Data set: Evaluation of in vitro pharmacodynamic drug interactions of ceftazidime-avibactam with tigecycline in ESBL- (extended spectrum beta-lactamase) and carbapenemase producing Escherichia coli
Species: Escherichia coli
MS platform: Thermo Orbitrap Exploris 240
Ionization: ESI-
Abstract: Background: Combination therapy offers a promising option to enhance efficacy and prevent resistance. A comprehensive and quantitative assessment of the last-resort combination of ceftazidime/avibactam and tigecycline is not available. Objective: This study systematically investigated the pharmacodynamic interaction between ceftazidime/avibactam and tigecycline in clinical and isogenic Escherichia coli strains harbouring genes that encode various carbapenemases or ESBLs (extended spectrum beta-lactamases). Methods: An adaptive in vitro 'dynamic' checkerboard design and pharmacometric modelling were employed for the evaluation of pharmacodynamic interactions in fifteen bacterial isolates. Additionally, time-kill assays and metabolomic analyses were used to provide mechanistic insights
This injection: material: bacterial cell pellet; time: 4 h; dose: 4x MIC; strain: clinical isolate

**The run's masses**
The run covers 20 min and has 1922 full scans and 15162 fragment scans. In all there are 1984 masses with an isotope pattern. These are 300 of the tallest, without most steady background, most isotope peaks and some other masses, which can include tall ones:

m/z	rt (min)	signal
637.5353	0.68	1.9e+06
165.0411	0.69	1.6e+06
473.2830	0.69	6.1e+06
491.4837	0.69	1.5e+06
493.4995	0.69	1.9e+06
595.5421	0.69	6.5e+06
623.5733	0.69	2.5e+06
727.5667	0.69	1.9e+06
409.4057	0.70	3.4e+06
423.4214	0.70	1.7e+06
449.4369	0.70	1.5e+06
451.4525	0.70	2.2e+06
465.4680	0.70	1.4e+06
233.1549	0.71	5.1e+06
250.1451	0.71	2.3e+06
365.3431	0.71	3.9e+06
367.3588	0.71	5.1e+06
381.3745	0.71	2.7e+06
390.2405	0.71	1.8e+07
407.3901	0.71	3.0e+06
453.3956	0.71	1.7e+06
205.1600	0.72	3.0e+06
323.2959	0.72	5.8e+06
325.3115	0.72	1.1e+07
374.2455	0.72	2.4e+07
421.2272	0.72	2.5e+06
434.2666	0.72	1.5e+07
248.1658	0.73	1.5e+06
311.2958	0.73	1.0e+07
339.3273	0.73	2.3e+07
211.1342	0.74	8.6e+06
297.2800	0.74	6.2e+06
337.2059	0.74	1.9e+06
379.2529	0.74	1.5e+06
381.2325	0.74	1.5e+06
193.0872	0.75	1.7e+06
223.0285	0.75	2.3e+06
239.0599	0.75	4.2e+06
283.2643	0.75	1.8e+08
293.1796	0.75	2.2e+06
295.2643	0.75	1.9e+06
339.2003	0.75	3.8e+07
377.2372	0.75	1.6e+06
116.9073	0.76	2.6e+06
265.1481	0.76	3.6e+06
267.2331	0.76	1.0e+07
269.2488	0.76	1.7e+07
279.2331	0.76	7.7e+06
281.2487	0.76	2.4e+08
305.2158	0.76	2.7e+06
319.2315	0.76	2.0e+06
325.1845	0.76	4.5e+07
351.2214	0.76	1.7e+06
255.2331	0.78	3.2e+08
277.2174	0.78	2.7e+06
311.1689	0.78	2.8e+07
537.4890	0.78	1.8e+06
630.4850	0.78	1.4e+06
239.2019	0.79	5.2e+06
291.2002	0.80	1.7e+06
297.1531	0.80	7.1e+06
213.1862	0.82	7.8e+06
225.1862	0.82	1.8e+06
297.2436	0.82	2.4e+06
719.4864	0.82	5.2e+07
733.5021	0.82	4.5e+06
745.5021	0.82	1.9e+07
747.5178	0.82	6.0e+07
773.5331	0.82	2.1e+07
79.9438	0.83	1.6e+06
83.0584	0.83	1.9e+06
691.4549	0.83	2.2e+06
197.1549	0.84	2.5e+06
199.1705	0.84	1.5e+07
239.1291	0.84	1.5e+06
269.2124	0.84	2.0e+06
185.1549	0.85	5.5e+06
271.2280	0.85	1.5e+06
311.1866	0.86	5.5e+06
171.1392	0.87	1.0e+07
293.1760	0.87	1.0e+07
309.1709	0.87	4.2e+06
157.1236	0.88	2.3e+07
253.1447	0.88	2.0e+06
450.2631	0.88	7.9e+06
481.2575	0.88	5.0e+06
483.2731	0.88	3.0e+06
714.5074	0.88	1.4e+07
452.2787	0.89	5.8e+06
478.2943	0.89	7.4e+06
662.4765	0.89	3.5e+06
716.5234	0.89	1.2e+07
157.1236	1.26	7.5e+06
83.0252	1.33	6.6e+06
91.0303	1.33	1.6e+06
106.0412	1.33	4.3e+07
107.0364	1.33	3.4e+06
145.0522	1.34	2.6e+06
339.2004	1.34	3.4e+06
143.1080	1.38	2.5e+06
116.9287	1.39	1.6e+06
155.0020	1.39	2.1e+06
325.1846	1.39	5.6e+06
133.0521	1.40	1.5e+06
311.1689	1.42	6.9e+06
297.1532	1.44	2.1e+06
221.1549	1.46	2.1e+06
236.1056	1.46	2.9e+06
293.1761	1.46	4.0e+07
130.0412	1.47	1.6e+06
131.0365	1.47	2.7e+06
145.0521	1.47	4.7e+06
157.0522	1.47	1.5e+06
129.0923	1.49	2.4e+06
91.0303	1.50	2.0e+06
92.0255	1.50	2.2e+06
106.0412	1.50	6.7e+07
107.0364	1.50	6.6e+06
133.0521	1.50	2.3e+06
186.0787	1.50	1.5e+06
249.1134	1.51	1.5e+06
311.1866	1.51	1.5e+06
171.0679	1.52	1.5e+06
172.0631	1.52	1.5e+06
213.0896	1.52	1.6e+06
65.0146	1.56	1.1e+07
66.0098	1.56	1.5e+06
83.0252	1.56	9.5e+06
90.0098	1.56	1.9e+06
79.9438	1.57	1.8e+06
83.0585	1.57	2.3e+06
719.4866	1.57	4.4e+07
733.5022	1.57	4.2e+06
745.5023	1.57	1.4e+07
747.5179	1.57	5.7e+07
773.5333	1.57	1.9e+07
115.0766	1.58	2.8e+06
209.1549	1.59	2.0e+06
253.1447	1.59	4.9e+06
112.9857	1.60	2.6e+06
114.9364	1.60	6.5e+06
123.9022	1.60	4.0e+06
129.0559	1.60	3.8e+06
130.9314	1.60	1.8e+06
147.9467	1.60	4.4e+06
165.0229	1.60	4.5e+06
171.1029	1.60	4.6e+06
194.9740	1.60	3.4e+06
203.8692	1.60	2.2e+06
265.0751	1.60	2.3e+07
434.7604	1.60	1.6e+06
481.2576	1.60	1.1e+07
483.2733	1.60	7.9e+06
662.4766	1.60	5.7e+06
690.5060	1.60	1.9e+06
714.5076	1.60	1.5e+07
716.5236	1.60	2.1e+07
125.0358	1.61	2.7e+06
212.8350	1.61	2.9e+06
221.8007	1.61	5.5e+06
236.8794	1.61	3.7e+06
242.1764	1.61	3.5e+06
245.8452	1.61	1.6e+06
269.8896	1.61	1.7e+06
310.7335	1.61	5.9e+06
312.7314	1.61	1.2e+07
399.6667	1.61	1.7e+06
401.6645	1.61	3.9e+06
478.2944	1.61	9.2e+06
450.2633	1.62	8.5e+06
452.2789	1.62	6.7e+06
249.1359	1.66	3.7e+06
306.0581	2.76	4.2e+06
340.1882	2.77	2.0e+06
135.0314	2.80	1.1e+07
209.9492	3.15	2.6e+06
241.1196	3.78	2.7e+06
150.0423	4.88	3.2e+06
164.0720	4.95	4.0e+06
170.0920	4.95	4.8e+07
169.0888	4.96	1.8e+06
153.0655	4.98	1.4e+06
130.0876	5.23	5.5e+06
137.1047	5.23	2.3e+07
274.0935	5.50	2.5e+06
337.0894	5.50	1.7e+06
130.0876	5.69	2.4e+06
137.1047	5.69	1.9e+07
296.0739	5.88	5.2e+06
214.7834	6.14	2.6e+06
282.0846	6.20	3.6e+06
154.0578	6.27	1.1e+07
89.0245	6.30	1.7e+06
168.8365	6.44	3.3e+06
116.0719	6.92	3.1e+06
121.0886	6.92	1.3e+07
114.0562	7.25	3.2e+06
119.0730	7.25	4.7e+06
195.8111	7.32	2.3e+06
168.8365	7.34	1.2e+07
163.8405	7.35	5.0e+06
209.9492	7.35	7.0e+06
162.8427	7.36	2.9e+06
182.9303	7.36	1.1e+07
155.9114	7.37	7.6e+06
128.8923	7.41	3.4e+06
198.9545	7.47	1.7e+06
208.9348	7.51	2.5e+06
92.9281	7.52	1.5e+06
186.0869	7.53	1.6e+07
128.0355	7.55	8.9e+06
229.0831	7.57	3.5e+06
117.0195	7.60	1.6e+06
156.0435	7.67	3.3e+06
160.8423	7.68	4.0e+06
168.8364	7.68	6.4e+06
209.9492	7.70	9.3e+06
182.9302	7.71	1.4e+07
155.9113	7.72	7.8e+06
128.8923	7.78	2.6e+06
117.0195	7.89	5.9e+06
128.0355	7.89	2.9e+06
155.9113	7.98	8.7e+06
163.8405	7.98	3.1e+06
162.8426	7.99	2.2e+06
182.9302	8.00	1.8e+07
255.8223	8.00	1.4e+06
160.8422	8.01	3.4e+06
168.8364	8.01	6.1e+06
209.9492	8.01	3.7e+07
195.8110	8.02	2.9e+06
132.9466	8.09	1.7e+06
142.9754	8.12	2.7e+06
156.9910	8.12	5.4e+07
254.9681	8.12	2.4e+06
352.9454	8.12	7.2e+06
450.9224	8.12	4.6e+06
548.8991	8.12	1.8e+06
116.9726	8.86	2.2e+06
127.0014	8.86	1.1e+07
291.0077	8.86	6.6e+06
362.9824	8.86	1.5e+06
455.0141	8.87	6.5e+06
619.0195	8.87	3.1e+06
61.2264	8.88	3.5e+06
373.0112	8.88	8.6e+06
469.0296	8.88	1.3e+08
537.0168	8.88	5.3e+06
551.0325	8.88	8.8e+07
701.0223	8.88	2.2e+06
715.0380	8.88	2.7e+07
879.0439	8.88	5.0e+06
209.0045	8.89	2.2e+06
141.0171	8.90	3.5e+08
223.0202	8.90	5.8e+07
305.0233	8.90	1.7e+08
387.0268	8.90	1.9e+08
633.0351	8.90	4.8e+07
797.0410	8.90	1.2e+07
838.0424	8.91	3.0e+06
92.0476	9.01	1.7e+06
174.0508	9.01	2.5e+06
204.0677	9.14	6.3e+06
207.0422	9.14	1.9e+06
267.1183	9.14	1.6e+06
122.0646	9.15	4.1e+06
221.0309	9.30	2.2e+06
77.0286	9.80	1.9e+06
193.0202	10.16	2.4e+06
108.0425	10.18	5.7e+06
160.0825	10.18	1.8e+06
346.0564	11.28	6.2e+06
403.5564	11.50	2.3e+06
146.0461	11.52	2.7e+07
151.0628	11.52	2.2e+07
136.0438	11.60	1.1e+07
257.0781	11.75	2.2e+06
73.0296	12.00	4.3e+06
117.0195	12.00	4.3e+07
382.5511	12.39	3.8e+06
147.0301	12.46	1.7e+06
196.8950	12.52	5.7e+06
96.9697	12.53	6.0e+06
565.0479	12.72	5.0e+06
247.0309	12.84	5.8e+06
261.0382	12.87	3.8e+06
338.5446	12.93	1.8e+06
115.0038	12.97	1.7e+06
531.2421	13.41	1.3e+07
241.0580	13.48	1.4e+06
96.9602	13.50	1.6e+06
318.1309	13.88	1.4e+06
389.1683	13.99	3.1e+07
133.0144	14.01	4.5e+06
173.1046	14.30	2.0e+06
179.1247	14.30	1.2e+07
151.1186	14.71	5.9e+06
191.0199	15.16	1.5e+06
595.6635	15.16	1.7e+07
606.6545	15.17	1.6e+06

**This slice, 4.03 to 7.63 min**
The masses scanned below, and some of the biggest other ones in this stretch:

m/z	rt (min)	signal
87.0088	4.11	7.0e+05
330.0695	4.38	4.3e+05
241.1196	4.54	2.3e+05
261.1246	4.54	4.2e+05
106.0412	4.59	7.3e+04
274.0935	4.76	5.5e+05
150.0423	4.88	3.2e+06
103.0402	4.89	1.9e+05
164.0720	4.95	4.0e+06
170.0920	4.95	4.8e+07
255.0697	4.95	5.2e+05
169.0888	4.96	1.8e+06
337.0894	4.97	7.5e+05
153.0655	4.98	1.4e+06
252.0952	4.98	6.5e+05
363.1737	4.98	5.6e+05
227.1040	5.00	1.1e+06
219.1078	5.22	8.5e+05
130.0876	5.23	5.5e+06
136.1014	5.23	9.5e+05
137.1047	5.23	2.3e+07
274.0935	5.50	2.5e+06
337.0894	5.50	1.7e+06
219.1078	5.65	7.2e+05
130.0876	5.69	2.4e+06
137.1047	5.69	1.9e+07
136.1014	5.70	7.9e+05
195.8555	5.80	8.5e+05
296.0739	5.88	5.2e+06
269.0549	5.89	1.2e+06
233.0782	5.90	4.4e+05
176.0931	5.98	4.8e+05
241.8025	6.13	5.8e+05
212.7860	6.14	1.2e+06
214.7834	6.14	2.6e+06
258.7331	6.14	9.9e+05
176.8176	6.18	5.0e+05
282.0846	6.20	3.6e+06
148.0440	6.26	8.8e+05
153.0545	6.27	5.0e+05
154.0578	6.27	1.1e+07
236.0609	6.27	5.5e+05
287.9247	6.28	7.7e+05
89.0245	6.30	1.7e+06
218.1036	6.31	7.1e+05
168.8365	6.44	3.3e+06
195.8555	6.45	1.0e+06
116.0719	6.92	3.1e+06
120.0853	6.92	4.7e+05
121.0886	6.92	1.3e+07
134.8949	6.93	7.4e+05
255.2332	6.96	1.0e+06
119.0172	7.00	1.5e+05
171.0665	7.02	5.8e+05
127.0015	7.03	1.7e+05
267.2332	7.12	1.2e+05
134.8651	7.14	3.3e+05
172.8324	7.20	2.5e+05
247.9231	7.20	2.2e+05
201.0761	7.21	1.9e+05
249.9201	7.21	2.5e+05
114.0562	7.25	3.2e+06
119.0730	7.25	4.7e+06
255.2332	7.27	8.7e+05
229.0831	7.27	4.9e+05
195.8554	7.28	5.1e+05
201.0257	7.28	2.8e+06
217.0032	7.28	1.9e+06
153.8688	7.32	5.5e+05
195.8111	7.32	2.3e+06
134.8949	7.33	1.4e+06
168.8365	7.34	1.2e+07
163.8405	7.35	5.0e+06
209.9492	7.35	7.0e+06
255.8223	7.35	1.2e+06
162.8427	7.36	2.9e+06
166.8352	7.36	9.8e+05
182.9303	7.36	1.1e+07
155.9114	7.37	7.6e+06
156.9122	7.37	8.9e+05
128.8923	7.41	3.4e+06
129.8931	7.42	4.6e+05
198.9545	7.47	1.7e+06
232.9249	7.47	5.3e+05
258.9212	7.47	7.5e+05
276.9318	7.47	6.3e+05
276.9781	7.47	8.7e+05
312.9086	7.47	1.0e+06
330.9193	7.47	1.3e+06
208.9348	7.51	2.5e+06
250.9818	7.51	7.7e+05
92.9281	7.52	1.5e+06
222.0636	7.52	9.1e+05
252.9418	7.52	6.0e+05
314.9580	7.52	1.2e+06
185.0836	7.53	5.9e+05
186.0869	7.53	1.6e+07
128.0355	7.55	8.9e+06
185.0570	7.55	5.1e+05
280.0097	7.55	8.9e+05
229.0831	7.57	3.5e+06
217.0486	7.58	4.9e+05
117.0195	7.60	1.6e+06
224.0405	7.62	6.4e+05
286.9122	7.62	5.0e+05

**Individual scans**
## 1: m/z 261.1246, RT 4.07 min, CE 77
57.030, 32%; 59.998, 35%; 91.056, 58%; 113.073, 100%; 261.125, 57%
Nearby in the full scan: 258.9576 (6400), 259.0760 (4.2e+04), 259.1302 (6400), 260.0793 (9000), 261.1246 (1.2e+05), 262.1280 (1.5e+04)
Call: Likely formula C14H18N2O3 ([M-H]-, ion C14H17N2O3-).
Peak assignments: 261.125 = C14H17N2O3- precursor; 113.073 = C5H9N2O-; 91.056 = C7H7-

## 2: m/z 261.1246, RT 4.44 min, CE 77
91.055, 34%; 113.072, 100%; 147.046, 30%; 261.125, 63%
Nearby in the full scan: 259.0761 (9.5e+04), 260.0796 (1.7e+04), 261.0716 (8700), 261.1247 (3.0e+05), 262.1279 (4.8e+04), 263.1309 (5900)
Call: Composition C14H17N2O3-; not identified further. Class: Carboxylic acids and derivatives.
Peak assignments: 261.125 = C14H17N2O3- precursor; 147.046 = C9H7O2-; 113.072 = C5H9N2O-; 91.055 = C7H7-

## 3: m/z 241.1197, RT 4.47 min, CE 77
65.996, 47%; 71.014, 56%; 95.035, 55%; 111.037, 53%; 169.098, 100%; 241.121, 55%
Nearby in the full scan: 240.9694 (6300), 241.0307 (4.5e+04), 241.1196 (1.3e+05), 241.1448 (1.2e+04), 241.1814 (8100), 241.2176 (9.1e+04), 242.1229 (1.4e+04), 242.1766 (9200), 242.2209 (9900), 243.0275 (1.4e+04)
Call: Composition C11H17N2O4-; not identified further.
Peak assignments: 241.121 = C11H17N2O4- precursor; 169.098 = C8H13N2O2- (C3H4O2 lost); 95.035 = C2H7O4-; 71.014 = C3H3O2-

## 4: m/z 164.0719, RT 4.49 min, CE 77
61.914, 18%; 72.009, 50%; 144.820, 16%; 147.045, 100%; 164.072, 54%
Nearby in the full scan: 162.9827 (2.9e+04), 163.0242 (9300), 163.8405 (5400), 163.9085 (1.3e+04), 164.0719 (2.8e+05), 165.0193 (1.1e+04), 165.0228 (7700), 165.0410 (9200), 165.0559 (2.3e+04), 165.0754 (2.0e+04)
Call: Best structure, with high confidence: Phenylalanine, NC(Cc1ccccc1)C(=O)O (C9H11NO2, [M-H]-). Class: Carboxylic acids and derivatives.
Peak assignments: 164.072 = C9H10NO2- precursor; 147.045 = C9H7O2- (NH3 lost); 72.009 = C2H2NO2- (C7H8 lost)
Possible structures for C9H11NO2 [M-H]- (probability): Phenylalanine, NC(Cc1ccccc1)C(=O)O 91%; not listed 9%

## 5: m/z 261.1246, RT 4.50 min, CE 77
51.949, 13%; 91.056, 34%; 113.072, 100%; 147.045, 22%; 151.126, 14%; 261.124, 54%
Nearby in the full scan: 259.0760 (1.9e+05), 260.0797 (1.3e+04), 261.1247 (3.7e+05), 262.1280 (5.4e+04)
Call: Composition C14H17N2O3-; not identified further. Class: Carboxylic acids and derivatives.
Peak assignments: 261.124 = C14H17N2O3- precursor; 147.045 = C9H7O2-; 113.072 = C5H9N2O-; 91.056 = C7H7-

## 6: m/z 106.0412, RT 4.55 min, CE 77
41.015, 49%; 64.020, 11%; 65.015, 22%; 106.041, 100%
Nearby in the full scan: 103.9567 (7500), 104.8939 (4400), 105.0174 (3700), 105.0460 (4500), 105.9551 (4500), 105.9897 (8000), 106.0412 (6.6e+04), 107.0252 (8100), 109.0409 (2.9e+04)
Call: Composition C5H4N3-; not identified further.
Peak assignments: 106.041 = C5H4N3- precursor; 65.015 = C3HN2- (C2H3N lost); 64.020 = C4H2N- (CH2N2 lost)

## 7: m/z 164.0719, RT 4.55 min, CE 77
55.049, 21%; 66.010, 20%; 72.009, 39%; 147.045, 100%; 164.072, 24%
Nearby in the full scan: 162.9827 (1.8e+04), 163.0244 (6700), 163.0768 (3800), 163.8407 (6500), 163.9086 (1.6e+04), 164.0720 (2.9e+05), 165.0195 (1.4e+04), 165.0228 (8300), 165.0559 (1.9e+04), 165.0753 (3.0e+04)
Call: Likely formula C9H11NO2 ([M-H]-, ion C9H10NO2-).
Peak assignments: 164.072 = C9H10NO2- precursor; 147.045 = C9H7O2- (NH3 lost); 72.009 = C2H2NO2- (C7H8 lost)
Possible structures for C9H11NO2 [M-H]- (probability): Phenylalanine, NC(Cc1ccccc1)C(=O)O 41%; not listed 59%

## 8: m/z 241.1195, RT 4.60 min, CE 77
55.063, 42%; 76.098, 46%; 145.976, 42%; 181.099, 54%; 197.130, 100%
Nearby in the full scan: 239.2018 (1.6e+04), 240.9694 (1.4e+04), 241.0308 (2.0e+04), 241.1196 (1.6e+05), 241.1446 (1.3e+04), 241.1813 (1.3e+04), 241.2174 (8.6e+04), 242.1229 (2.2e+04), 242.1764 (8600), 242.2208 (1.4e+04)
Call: Composition C11H17N2O4-; not identified further. Class: Carboxylic acids and derivatives.
Peak assignments: 197.130 = C10H17N2O2- (CO2 lost); 181.099 = C9H13N2O2- (C2H4O2 lost)

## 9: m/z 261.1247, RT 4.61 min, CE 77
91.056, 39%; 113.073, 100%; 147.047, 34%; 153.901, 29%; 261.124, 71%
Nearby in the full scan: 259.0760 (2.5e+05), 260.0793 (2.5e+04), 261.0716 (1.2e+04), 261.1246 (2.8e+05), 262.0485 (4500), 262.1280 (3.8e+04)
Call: Composition C14H17N2O3-; not identified further. Class: Carboxylic acids and derivatives.
Peak assignments: 261.124 = C14H17N2O3- precursor; 113.073 = C5H9N2O-; 91.056 = C7H7-

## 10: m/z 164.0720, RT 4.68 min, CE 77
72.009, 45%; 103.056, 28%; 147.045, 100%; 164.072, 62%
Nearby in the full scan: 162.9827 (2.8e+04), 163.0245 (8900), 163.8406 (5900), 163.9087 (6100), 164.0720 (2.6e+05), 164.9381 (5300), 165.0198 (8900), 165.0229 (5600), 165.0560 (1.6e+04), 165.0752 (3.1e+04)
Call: Best structure, with high confidence: Phenylalanine, NC(Cc1ccccc1)C(=O)O (C9H11NO2, [M-H]-). Class: Carboxylic acids and derivatives.
Peak assignments: 164.072 = C9H10NO2- precursor; 147.045 = C9H7O2- (NH3 lost); 103.056 = C8H7- (CH3NO2 lost); 72.009 = C2H2NO2- (C7H8 lost)
Possible structures for C9H11NO2 [M-H]- (probability): Phenylalanine, NC(Cc1ccccc1)C(=O)O 97%; not listed 3%

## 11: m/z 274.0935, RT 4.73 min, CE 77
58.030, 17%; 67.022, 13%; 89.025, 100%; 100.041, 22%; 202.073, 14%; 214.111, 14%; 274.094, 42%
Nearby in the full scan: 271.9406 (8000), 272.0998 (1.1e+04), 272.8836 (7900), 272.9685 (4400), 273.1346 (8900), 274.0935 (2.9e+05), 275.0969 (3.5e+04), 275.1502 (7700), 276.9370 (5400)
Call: Likely formula C11H17NO7 ([M-H]-, ion C11H16NO7-).
Peak assignments: 274.094 = C11H16NO7- precursor; 202.073 = C8H12NO5- (C3H4O2 lost); 100.041 = C4H6NO2-; 89.025 = C3H5O3-; 58.030 = C2H4NO-
Possible structures for C11H17NO7 [M-H]- (probability): CC(O)=NC1C2OCC(O2)C(O)C1OC(C)C(=O)O 43%; CC(=O)NC1C2COC(O2)C(O)C1OC(C)C(=O)O 6%; not listed 51%

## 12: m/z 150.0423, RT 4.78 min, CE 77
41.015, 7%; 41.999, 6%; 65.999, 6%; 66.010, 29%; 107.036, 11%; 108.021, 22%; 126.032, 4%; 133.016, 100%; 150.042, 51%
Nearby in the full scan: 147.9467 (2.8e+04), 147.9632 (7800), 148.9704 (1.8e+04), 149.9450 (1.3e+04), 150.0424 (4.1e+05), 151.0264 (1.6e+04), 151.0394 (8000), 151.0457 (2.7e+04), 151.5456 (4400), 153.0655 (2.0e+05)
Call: Level 2: guanine | C5H5N5O | [M-H]- | n1c(N)[nH]c2nc[nH]c2c1=O. Compound class: Organoheterocyclic compounds / Imidazopyrimidines.
Peak assignments: 150.042 = C5H4N5O- precursor; 108.021 = C4H2N3O- (CH2N2 lost); 107.036 = C4H3N4- (HNCO lost)

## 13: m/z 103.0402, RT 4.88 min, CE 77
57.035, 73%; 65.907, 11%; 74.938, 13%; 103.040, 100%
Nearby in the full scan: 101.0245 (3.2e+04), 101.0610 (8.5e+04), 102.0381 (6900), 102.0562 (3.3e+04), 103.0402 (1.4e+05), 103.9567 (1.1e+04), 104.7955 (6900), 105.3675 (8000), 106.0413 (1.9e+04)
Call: Composition C4H7O3-; not identified further.
Peak assignments: 103.040 = C4H7O3- precursor; 57.035 = C3H5O- (CH2O2 lost)

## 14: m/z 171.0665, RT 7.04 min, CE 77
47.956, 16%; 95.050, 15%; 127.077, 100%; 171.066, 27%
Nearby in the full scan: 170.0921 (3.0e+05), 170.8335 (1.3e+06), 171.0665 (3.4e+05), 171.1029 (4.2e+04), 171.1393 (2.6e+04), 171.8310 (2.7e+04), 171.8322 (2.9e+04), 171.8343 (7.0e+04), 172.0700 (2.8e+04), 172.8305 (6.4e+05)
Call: Likely formula C8H12O4 ([M-H]-, ion C8H11O4-).
Peak assignments: 171.066 = C8H11O4- precursor; 127.077 = C7H11O2- (CO2 lost); 95.050 = C6H7O- (C2H4O3 lost)
Possible structures for C8H12O4 [M-H]- (probability): 1,4-Cyclohexanedicarboxylic acid, O=C(O)C1CCC(C(=O)O)CC1 25%; not listed 75%

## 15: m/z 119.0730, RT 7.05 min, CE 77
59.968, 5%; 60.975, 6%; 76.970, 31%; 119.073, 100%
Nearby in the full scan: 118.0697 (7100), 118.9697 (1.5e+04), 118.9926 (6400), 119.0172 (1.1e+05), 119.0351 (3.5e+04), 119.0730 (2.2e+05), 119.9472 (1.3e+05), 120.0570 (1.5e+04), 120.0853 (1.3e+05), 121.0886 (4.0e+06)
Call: Reads as inorganic or metal-containing ion.

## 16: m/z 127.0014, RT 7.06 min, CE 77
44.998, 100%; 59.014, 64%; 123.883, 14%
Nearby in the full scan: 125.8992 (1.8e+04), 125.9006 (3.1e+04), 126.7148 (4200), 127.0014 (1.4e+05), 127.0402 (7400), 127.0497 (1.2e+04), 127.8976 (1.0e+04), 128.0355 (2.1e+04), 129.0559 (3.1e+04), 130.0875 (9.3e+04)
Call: Probably not a sample metabolite as such: salt cluster ion, C3H4O4Na-.

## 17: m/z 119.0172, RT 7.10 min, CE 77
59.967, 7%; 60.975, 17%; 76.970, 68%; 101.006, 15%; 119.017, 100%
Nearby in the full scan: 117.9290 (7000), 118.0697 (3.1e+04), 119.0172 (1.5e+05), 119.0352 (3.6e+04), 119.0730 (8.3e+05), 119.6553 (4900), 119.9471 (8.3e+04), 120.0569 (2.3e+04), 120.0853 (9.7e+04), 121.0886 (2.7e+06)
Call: Tentative composition C4H7O2S-. Class: Sulfonyls. The spectrum may be mixed.
Peak assignments: 119.017 = C4H7O2S- precursor; 101.006 = C4H5OS- (H2O lost); 76.970 = CHO2S- (C3H6 lost); 60.975 = CHOS- (C3H6O lost)

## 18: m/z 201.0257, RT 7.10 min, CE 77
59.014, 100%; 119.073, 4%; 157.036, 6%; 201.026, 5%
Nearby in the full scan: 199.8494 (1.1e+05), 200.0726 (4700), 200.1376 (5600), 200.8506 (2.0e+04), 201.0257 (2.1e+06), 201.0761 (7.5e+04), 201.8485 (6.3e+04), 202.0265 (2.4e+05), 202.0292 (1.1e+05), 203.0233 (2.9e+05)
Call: Formula candidates: C5H13O4S2-, score 0.18.

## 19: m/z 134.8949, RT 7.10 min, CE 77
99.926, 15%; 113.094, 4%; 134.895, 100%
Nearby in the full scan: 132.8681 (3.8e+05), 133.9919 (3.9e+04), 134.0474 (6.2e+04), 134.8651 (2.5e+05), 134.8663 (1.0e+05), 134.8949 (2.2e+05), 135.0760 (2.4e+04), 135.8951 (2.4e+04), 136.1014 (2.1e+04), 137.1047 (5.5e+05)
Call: Reads as inorganic or metal-containing ion. This scan alone may not settle the call. The spectrum may be mixed.

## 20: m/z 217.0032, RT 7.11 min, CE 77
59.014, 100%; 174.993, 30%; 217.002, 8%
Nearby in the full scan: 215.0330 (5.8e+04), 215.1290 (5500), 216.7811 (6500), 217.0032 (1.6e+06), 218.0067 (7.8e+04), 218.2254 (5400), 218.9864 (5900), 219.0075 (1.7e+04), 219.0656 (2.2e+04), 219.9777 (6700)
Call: Precursor loses C2H2O to 174.993.

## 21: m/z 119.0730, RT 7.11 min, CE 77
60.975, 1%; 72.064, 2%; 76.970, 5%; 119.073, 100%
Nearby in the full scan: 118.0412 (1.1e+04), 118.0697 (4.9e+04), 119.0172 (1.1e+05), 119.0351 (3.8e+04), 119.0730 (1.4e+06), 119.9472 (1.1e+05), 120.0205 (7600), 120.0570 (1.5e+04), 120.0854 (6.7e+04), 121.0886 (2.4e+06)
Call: Reads as inorganic or metal-containing ion. This scan alone may not settle the call.

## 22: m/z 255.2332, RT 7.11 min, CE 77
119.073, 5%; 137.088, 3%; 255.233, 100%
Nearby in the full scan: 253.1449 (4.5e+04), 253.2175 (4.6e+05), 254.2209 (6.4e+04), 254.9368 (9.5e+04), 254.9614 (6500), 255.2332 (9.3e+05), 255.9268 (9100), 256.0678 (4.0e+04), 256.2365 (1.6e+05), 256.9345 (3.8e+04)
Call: Composition C16H31O2-; not identified further. This scan alone may not settle the call.

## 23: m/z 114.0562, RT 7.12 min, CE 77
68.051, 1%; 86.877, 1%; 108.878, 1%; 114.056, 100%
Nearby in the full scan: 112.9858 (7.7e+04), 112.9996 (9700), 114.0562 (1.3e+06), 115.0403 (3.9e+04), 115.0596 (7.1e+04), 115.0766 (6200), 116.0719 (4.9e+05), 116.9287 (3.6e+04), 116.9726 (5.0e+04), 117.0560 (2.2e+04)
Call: Composition C5H8NO2-; not identified further.

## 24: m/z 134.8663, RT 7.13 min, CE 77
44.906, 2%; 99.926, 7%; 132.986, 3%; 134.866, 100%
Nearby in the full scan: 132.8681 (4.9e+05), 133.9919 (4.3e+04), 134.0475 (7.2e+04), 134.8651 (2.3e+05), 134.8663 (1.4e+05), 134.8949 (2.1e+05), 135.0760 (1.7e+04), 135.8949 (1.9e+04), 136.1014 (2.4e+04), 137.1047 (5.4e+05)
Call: Reads as inorganic or metal-containing ion. This scan alone may not settle the call. The spectrum may be mixed.

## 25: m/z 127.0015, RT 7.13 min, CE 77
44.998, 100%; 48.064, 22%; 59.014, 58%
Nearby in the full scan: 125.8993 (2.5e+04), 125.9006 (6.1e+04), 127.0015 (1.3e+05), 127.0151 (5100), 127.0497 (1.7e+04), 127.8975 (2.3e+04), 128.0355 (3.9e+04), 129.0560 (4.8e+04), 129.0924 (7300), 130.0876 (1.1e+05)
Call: Probably not a sample metabolite as such: salt cluster ion, C3H4O4Na-. This scan alone may not settle the call.

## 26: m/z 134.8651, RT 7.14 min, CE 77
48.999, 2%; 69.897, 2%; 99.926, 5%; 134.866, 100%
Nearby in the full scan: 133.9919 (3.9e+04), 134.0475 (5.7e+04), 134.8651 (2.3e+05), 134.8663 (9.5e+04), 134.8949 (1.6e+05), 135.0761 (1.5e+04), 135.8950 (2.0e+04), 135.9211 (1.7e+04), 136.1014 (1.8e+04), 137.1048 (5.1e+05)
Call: Reads as inorganic or metal-containing ion. This scan alone may not settle the call. The spectrum may be mixed.

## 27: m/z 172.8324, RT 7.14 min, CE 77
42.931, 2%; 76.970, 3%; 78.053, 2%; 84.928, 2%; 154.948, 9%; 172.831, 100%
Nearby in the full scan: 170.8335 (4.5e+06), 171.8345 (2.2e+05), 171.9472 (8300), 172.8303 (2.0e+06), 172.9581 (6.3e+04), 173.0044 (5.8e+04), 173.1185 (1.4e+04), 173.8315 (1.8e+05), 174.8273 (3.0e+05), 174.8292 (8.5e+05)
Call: Reads as inorganic or metal-containing ion.

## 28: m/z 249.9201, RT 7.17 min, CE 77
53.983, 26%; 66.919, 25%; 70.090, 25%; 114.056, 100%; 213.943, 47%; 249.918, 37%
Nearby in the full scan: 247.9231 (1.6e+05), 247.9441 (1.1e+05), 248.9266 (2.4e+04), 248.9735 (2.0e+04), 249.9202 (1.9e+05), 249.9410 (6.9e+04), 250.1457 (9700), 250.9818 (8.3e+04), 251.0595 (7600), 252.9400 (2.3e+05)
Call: Precursor loses HCl to 213.943.

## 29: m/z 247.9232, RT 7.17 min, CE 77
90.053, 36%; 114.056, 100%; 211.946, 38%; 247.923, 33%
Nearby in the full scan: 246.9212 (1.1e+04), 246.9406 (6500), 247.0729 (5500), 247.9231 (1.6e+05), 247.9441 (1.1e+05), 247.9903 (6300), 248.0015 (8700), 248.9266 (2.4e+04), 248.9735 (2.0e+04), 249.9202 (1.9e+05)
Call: Reads as inorganic or metal-containing ion. This scan alone may not settle the call.

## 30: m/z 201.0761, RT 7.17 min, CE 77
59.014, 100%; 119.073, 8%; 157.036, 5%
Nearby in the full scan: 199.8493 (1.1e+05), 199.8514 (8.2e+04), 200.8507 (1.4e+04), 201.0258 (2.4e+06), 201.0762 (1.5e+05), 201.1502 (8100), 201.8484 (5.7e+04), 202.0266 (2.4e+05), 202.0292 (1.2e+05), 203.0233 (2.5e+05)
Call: Tentative composition C9H13O5-. The spectrum may be mixed.
Peak assignments: 59.014 = C2H3O2-

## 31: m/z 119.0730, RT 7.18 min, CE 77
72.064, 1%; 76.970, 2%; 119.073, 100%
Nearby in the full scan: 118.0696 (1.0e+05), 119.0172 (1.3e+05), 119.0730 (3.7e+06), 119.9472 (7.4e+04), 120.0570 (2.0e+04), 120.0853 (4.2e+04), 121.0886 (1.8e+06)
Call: Reads as inorganic or metal-containing ion. This scan alone may not settle the call.

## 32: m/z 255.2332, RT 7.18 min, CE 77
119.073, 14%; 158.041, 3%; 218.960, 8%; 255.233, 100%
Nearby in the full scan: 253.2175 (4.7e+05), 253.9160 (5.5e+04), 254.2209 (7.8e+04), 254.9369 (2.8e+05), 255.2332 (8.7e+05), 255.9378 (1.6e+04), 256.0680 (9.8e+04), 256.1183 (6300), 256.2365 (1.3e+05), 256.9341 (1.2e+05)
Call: Composition C16H31O2-; not identified further.

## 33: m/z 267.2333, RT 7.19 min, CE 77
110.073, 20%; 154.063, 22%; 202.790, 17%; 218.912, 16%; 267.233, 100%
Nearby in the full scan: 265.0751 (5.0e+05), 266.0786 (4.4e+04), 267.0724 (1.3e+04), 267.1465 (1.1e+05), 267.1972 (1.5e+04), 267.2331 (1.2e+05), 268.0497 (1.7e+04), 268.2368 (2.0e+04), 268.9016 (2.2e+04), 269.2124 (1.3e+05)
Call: Tentative composition C17H31O2-. The spectrum may be mixed.

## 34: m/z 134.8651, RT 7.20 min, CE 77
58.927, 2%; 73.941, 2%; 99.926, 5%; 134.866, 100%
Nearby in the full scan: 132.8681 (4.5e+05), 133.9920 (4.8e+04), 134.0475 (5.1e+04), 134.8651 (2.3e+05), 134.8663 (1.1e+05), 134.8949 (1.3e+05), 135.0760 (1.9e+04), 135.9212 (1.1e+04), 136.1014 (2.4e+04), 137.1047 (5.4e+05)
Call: Reads as inorganic or metal-containing ion. This scan alone may not settle the call. The spectrum may be mixed.

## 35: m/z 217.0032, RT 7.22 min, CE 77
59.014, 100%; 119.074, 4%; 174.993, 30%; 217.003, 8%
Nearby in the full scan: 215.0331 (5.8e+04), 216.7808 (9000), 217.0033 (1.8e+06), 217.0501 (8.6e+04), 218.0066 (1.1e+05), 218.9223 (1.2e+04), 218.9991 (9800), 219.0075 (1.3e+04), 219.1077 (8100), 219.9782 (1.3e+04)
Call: Formula candidates: C4H11O6P2-, score 0.12. Precursor loses C2H2O to 174.993.

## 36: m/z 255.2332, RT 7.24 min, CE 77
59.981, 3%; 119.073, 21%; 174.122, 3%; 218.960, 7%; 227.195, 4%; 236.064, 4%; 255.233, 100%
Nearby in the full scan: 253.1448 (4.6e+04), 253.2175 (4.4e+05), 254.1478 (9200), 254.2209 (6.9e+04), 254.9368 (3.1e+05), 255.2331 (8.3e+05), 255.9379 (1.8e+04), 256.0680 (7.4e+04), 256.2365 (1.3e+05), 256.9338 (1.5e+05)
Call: Tentative composition C16H31O2-.

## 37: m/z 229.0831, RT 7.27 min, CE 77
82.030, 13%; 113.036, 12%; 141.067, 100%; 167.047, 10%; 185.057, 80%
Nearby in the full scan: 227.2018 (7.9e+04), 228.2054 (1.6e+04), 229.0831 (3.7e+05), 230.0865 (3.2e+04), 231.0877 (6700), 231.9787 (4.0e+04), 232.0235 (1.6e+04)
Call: [M-H]- of C9H14N2O5; probably CC(O)C(NC(=O)C1CCC(=O)N1)C(=O)O or a near isomer. Class: Carboxylic acids and derivatives.
Peak assignments: 185.057 = C7H9N2O4- (C2H4O lost); 167.047 = C7H7N2O3- (C2H6O2 lost); 141.067 = C6H9N2O2- (C3H4O3 lost); 113.036 = C4H5N2O2-; 82.030 = C4H4NO-

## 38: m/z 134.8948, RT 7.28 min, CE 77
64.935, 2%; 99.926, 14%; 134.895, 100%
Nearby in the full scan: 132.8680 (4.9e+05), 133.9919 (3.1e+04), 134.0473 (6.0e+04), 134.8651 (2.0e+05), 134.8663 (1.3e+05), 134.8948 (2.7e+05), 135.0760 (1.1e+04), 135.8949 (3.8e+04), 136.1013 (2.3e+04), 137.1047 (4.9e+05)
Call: Reads as inorganic or metal-containing ion. This scan alone may not settle the call. The spectrum may be mixed.

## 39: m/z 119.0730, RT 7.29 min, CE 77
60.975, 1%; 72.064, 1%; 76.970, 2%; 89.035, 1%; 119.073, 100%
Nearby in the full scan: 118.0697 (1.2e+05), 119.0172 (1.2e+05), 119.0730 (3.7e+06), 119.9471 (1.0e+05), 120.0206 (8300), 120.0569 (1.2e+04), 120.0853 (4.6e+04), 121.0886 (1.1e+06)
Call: Reads as inorganic or metal-containing ion. This scan alone may not settle the call.

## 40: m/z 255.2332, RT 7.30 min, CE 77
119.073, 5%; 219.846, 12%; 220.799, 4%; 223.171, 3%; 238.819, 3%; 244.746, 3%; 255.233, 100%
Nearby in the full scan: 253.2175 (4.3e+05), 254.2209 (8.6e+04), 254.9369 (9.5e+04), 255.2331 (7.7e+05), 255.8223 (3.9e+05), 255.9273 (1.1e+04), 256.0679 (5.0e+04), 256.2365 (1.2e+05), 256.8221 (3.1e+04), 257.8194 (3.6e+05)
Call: Tentative composition C16H31O2-.

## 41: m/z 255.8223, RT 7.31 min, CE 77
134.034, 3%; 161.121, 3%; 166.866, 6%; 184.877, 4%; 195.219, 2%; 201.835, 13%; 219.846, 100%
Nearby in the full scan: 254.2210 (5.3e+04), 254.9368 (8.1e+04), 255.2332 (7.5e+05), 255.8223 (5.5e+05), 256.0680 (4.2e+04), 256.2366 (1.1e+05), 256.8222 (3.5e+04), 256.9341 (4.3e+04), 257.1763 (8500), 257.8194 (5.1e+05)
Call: Reads as inorganic or metal-containing ion.

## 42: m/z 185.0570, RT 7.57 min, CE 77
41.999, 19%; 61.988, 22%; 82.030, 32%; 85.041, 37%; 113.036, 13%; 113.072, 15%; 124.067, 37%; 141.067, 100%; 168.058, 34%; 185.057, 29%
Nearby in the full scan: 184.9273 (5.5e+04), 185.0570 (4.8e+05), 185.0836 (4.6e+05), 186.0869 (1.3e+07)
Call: Precursor loses CO2 to 141.067. The spectrum may be mixed.

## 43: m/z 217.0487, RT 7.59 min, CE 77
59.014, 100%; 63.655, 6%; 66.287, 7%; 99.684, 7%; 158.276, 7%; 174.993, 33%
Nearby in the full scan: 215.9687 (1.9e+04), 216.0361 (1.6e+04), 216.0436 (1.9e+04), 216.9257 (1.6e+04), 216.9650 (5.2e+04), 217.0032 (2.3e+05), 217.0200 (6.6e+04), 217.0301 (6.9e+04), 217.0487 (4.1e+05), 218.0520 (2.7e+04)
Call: [M+Cl]- of C6H14O6; probably Mannitol, OCC(O)C(O)C(O)C(O)CO or a near isomer. The spectrum may be mixed.
Peak assignments: 59.014 = C2H3O2-
Possible structures for C6H14O6 [M+Cl]- (probability): Mannitol, OCC(O)C(O)C(O)C(O)CO 22%; not listed 78%

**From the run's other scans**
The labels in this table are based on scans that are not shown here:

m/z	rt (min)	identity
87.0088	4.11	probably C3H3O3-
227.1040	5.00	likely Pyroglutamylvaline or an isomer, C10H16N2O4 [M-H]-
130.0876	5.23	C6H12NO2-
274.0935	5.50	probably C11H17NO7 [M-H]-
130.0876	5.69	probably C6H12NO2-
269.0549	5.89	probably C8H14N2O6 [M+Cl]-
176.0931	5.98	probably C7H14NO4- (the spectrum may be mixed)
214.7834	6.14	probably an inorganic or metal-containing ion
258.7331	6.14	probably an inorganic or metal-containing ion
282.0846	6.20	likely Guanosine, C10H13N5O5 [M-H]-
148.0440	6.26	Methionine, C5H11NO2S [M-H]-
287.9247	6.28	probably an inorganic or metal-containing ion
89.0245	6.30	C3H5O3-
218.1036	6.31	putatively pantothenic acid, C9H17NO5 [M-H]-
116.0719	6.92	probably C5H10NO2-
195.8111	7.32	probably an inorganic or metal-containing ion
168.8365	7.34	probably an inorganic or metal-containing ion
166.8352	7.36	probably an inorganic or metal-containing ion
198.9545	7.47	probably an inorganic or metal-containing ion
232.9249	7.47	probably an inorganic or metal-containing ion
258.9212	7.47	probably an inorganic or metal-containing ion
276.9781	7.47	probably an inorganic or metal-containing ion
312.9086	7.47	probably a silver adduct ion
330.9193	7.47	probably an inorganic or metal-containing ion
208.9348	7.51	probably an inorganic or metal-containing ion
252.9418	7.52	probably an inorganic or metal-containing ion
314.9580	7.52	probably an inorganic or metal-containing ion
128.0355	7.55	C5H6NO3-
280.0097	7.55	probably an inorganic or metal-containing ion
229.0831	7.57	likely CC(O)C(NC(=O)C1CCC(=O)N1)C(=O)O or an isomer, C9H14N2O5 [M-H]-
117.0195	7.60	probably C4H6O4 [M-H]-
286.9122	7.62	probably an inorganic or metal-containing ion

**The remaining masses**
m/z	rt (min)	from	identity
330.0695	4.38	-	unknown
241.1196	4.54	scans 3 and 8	C11H17N2O4-
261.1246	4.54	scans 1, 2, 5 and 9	probably C14H18N2O3 [M-H]-
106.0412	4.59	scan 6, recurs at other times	C5H4N3- (perhaps background, or a peak's tail)
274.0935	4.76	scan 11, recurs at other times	probably C11H17NO7 [M-H]- (perhaps background, or a peak's tail)
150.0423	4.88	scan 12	putatively guanine, C5H5N5O [M-H]-
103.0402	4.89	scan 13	C4H7O3-
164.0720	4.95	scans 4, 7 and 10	Phenylalanine, C9H11NO2 [M-H]-
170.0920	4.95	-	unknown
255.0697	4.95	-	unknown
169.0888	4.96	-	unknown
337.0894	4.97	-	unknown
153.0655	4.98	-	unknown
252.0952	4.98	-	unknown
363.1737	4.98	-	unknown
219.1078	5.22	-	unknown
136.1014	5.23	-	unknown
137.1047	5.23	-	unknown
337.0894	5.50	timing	probably [M+NO3]- of the molecule that gives 274.0935 (C11H17NO7)
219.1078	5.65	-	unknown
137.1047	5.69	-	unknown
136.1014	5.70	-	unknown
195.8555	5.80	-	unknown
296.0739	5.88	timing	probably [M+NO3]- of the molecule that gives 269.0549 (C8H14N2O6)
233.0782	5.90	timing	probably [M-H]- of the molecule that gives 269.0549 (C8H14N2O6)
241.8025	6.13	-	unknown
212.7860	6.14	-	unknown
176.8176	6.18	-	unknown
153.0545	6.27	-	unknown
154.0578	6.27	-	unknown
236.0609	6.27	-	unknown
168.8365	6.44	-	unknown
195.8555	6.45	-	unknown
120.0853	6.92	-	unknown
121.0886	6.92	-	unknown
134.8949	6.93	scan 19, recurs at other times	probably an inorganic or metal-containing ion (perhaps background, or a peak's tail)
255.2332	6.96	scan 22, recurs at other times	probably C16H31O2- (perhaps background, or a peak's tail)
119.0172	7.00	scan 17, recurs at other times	tentatively C4H7O2S- (the spectrum may be mixed) (perhaps background, or a peak's tail)
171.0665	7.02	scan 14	probably C8H12O4 [M-H]-
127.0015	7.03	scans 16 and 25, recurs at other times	probably a salt cluster ion (perhaps background, or a peak's tail)
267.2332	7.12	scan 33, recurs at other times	tentatively C17H31O2- (the spectrum may be mixed) (perhaps background, or a peak's tail)
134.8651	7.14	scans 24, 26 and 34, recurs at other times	probably an inorganic or metal-containing ion (perhaps background, or a peak's tail)
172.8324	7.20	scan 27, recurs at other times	probably an inorganic or metal-containing ion (perhaps background, or a peak's tail)
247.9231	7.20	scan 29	probably an inorganic or metal-containing ion
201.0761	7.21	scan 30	tentatively C9H13O5- (the spectrum may be mixed)
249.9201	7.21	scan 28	unknown
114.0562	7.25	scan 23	probably C5H8NO2-
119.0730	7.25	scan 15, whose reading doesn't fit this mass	unknown
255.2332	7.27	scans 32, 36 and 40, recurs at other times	probably C16H31O2- (perhaps background, or a peak's tail)
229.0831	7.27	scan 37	likely CC(O)C(NC(=O)C1CCC(=O)N1)C(=O)O or an isomer, C9H14N2O5 [M-H]-
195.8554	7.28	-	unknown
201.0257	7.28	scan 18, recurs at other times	unknown (perhaps background, or a peak's tail)
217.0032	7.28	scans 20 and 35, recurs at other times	unknown (perhaps background, or a peak's tail)
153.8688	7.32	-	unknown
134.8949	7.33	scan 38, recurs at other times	probably an inorganic or metal-containing ion (perhaps background, or a peak's tail)
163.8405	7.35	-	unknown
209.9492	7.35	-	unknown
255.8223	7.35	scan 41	probably an inorganic or metal-containing ion
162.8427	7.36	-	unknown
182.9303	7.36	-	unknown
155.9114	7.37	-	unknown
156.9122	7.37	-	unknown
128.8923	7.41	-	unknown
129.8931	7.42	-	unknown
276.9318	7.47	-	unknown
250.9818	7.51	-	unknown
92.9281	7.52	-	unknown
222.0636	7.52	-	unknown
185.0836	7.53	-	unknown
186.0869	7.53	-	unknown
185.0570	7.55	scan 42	unknown
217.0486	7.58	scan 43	likely Mannitol or an isomer, C6H14O6 [M+Cl]- (the spectrum may be mixed)
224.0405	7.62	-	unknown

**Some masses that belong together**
- At 5.50 min, 2 masses probably come from one molecule, C11H17NO7: 274.0935 [M-H]- and 337.0894 [M+NO3]-.
- At 5.89 min, 3 masses probably come from one molecule, C8H14N2O6: 269.0549 [M+Cl]-, 233.0782 [M-H]- and 296.0739 [M+NO3]-.